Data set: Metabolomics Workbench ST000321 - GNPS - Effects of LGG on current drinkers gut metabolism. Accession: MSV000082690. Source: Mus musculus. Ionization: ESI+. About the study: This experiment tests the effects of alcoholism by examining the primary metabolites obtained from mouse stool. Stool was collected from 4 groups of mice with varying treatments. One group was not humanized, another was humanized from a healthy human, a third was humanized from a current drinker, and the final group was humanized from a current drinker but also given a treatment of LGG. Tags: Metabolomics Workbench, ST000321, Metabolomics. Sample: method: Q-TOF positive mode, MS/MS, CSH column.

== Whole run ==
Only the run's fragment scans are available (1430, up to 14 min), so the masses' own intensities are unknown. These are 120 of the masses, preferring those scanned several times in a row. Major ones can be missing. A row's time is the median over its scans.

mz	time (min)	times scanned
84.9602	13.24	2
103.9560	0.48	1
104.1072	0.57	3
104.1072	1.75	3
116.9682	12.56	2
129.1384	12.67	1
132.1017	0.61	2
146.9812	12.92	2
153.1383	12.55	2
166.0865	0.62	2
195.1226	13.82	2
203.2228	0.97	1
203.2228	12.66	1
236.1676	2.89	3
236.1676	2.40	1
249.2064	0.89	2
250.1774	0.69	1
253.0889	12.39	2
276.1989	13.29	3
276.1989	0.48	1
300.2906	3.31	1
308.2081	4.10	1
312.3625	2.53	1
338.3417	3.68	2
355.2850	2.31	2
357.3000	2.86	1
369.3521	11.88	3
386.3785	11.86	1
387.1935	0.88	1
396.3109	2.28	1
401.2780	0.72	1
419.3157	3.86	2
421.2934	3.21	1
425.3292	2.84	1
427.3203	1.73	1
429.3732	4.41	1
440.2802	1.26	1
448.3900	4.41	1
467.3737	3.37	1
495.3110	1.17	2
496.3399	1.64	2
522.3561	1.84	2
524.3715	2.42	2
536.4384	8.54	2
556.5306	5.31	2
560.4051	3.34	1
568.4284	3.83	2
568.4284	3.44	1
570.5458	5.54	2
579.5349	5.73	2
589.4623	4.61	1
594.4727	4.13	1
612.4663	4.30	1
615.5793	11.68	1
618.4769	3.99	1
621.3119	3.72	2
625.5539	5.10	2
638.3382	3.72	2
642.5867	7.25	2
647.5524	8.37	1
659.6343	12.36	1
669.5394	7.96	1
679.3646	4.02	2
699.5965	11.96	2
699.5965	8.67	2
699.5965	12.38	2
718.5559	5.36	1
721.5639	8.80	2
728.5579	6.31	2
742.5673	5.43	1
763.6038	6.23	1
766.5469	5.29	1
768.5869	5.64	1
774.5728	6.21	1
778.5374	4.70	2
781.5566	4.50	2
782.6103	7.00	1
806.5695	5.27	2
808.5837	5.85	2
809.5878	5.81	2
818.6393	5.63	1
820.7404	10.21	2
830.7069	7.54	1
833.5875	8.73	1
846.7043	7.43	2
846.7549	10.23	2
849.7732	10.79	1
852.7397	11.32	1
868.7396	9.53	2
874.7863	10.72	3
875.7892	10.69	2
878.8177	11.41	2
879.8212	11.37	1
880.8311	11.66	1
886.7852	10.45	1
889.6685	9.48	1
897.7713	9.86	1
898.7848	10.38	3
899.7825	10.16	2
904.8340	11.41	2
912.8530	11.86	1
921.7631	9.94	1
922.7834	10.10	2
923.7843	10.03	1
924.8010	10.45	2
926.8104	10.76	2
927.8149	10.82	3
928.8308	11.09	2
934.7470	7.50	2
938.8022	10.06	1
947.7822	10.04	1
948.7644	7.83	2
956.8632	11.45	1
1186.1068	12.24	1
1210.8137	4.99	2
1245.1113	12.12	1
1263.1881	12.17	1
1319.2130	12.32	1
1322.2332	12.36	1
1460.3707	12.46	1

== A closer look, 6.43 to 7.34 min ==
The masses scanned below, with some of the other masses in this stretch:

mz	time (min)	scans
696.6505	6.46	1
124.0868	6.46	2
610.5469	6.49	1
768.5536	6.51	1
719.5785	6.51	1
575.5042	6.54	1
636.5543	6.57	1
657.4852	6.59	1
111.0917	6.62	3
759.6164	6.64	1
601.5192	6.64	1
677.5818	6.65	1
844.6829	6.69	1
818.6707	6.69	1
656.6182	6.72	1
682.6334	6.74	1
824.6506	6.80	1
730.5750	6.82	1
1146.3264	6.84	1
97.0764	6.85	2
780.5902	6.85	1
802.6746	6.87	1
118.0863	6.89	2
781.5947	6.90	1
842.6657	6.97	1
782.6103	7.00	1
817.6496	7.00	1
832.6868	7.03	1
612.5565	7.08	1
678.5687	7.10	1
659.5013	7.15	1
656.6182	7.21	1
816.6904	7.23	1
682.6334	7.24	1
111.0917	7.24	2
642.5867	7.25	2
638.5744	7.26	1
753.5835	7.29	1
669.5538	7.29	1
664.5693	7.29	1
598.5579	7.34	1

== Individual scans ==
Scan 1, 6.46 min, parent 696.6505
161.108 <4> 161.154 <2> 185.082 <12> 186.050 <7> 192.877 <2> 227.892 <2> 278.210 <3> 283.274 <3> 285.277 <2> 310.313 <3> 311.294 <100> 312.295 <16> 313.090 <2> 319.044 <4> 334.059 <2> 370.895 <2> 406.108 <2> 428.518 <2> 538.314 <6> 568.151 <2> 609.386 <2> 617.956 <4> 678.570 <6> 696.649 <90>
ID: Ion formula probably C43H86NO5+. (p = 0.89).
Possible structures for C43H86NO5 [M]+ (probability): 2-hydroxyethyl-methyl-bis(2-octadecanoyloxyethyl)azanium, CCCCCCCCCCCCCCCCCC(=O)OCC[N+](C)(CCO)CCOC(=O)CCCCCCCCCCCCCCCCC, p=0.29 | other, p=0.71
Assigned peaks: 696.649: C43H86NO5+ precursor | 311.294: C20H39O2+

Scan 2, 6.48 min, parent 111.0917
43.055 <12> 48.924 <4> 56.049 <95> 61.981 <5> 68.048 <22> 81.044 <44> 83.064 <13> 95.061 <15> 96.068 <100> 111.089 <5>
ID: The ion is C6H11N2+. (p = 1.00). Class: Azoles.
Assigned peaks: 81.044: C4H5N2+ | 56.049: C3H6N+

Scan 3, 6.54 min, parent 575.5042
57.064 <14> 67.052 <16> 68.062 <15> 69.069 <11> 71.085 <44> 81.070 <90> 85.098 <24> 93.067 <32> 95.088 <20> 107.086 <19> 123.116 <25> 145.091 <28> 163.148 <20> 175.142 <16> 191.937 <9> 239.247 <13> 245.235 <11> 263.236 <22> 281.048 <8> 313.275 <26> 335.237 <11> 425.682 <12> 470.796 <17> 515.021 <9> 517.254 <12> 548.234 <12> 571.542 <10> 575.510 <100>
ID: Low-mass fragments fit 163.148 C12H19+, 123.116 C9H15+, 107.086 C8H11+, 71.085 C5H11+. No confident formula. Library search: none.

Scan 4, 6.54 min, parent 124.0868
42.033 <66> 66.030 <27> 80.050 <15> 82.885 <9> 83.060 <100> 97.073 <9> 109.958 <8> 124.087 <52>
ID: The ion is C6H10N3+. (p = 1.00).
Assigned peaks: 124.087: C6H10N3+ precursor | 83.060: C4H7N2+ | 80.050: C5H6N+ | 42.033: C2H4N+

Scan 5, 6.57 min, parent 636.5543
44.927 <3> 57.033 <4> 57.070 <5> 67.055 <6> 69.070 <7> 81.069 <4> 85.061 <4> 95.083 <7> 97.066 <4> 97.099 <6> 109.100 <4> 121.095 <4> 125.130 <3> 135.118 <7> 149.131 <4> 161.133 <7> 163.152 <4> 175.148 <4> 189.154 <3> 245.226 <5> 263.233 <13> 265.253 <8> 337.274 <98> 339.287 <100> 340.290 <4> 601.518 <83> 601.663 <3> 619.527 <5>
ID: The ion is C39H74NO5+. (p = 1.00).
Assigned peaks: 619.527: C39H71O5+ | 601.518: C39H69O4+ | 339.287: C21H39O3+ | 337.274: C24H35N+• | 245.226: C18H29+ | 69.070: C5H9+ | 67.055: C5H7+ | 57.070: C4H9+

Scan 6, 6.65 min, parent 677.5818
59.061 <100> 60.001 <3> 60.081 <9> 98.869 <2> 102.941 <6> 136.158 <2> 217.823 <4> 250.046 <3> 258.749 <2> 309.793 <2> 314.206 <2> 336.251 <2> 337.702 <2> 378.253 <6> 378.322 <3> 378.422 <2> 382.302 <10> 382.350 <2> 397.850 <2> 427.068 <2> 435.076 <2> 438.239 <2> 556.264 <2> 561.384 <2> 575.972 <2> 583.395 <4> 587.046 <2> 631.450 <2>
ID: Ion formula probably C41H77N2O5+. This ion alone may not settle the call.

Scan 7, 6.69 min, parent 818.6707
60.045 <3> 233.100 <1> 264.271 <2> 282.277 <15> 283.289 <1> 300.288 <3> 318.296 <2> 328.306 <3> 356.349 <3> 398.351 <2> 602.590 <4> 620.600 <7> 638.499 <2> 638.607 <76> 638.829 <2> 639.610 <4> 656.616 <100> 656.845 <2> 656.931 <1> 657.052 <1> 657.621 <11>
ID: C46H92NO10+; most likely C46H91NO10 as [M+H]+. No structure assigned. (p = 1.00). Class: Sphingolipids.
Assigned peaks: 656.616: C40H82NO5+ | 638.607: C40H80NO4+

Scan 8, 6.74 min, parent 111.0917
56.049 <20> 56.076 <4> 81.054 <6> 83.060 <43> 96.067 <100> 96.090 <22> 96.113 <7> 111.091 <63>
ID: The ion is C6H11N2+. (p = 1.00). Class: Azoles.
Assigned peaks: 111.091: C6H11N2+ precursor | 83.060: C4H7N2+ | 56.049: C3H6N+

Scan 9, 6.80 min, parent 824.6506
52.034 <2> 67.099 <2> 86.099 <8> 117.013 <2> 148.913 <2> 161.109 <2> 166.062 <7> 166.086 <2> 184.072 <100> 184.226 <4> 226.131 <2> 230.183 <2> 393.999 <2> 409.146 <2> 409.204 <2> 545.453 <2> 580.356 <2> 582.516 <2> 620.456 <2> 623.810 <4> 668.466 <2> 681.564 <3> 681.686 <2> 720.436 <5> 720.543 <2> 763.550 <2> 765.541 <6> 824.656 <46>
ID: Lipid: PC O-40:4 (C48H90NO7P, [M+H]+). Only the total of carbons and double bonds is known.
Assigned peaks: 824.656: C48H91NO7P+ precursor | 184.072: C5H15NO4P+ | 166.062: C5H13NO3P+

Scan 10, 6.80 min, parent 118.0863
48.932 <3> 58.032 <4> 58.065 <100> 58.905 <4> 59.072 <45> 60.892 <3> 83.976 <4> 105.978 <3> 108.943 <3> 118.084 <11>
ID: The ion is C5H12NO2+. (p = 1.00).
Assigned peaks: 58.065: C3H8N+

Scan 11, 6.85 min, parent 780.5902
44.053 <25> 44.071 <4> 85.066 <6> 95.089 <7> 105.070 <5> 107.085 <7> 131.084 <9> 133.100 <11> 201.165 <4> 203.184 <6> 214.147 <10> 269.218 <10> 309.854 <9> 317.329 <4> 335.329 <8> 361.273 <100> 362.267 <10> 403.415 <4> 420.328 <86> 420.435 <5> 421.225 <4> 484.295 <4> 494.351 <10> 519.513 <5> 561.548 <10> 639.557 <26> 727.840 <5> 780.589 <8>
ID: The ion is C45H83NO7P+. (p = 1.00). Class: Glycerophospholipids.
Assigned peaks: 780.589: C45H83NO7P+ precursor | 639.557: C42H73NO3+• | 519.513: C35H67O2+ | 362.267: C22H36NO3+ | 361.273: C23H37O3+ | 335.329: C23H43O+ | 133.100: C10H13+ | 107.085: C8H11+ | 105.070: C8H9+

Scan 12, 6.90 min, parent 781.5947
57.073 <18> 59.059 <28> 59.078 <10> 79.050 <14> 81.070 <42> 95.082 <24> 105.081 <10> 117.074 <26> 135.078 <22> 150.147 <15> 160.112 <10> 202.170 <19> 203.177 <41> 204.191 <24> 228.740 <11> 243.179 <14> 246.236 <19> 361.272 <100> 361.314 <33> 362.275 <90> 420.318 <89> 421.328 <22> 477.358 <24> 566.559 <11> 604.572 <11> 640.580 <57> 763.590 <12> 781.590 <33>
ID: The ion is C45H83NO7P+. The selected precursor is its M+1 isotope peak.

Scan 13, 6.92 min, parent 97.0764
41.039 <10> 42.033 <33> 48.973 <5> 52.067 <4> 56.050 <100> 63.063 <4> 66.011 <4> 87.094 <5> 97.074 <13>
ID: The ion is C5H9N2+. (p = 0.99).
Assigned peaks: 97.074: C5H9N2+ precursor | 56.050: C3H6N+ | 42.033: C2H4N+ | 41.039: C3H5+

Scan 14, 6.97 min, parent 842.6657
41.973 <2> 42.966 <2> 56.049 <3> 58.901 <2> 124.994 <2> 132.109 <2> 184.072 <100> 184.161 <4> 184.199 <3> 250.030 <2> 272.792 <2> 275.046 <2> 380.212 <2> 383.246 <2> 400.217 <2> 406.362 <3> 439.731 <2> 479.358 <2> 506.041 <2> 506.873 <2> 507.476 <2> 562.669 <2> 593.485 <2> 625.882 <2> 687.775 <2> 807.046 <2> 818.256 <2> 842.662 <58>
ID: PC 40:2, C48H92NO8P, [M+H]+; phosphatidylcholine by its class-specific fragments. Sum composition; the individual chains are not resolved.
Assigned peaks: 842.662: C48H93NO8P+ precursor | 184.072: C5H15NO4P+

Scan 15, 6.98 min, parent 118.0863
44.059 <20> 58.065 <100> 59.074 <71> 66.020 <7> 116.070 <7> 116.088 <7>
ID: The ion is C5H12NO2+. (p = 1.00). Class: Carboxylic acids and derivatives.
Assigned peaks: 58.065: C3H8N+

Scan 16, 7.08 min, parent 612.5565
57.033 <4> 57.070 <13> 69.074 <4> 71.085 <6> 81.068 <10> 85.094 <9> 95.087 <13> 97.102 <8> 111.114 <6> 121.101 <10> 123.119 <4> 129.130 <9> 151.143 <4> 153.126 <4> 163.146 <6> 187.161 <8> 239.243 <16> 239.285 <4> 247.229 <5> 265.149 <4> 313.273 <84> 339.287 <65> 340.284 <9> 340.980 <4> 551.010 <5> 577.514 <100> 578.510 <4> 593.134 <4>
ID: diacylglycerol; DG 16:0_18:1; C37H70O5; [M+NH4]+. Chain lengths come from the fragments; sn-positions and double-bond positions are open.
Assigned peaks: 578.510: C36H68NO4+ | 339.287: C21H39O3+ | 313.273: C19H37O3+ | 121.101: C9H13+ | 71.085: C5H11+ | 57.070: C4H9+ | 57.033: C3H5O+

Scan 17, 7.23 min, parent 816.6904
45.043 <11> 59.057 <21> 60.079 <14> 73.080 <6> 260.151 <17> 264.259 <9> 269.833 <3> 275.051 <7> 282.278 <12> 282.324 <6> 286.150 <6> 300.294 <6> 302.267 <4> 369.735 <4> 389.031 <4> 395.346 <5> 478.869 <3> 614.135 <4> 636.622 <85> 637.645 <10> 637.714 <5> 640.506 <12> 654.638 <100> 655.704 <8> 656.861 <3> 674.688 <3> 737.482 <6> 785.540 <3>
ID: Likely the lipid HexCer 41:0;O3 (C47H93NO9, [M+H]+).

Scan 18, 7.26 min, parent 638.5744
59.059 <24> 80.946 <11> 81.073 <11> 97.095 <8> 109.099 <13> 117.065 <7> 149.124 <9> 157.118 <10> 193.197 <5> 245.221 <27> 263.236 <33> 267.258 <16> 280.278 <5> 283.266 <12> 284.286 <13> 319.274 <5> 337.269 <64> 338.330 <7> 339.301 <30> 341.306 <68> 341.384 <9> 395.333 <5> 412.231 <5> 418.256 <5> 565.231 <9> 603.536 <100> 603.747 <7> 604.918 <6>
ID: Ion formula probably C39H76NO5+.

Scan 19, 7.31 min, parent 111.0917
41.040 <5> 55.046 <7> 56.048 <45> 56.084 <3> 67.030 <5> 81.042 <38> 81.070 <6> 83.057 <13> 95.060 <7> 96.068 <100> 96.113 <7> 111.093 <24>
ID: The ion is C6H11N2+. (p = 1.00).
Assigned peaks: 95.060: C5H7N2+ | 67.030: C3H3N2+ | 56.048: C3H6N+

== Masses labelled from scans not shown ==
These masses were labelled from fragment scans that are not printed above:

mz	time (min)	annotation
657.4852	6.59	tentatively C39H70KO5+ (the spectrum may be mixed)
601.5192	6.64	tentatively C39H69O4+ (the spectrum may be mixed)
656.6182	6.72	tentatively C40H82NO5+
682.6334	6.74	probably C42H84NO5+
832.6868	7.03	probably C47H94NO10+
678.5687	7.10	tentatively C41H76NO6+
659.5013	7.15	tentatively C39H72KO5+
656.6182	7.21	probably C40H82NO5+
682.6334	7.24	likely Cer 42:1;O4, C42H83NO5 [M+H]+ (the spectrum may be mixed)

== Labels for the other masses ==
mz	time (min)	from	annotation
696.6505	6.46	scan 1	tentatively C43H86NO5+
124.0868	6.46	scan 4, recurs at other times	C6H10N3+ (perhaps background, or a peak's tail)
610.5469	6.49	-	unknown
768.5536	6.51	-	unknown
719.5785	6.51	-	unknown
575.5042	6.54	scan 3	unknown
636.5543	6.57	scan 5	C39H74NO5+
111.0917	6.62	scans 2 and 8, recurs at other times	C6H11N2+ (perhaps background, or a peak's tail)
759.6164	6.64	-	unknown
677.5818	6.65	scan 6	tentatively C41H77N2O5+
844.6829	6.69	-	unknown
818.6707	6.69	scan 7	probably C46H91NO10 [M+H]+
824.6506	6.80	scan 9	PC O-40:4, C48H90NO7P [M+H]+
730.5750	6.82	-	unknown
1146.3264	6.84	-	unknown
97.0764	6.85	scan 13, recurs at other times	C5H9N2+ (perhaps background, or a peak's tail)
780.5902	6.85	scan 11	C45H83NO7P+
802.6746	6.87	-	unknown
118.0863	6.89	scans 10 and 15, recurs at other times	C5H12NO2+ (perhaps background, or a peak's tail)
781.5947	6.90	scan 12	perhaps an isotope peak of C45H83NO7P+
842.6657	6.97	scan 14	PC 40:2, C48H92NO8P [M+H]+
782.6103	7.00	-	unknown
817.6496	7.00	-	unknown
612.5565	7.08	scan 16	DG 16:0_18:1, C37H70O5 [M+NH4]+
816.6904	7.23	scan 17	likely HexCer 41:0;O3, C47H93NO9 [M+H]+
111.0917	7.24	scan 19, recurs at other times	C6H11N2+ (perhaps background, or a peak's tail)
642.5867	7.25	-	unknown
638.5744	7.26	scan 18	tentatively C39H76NO5+
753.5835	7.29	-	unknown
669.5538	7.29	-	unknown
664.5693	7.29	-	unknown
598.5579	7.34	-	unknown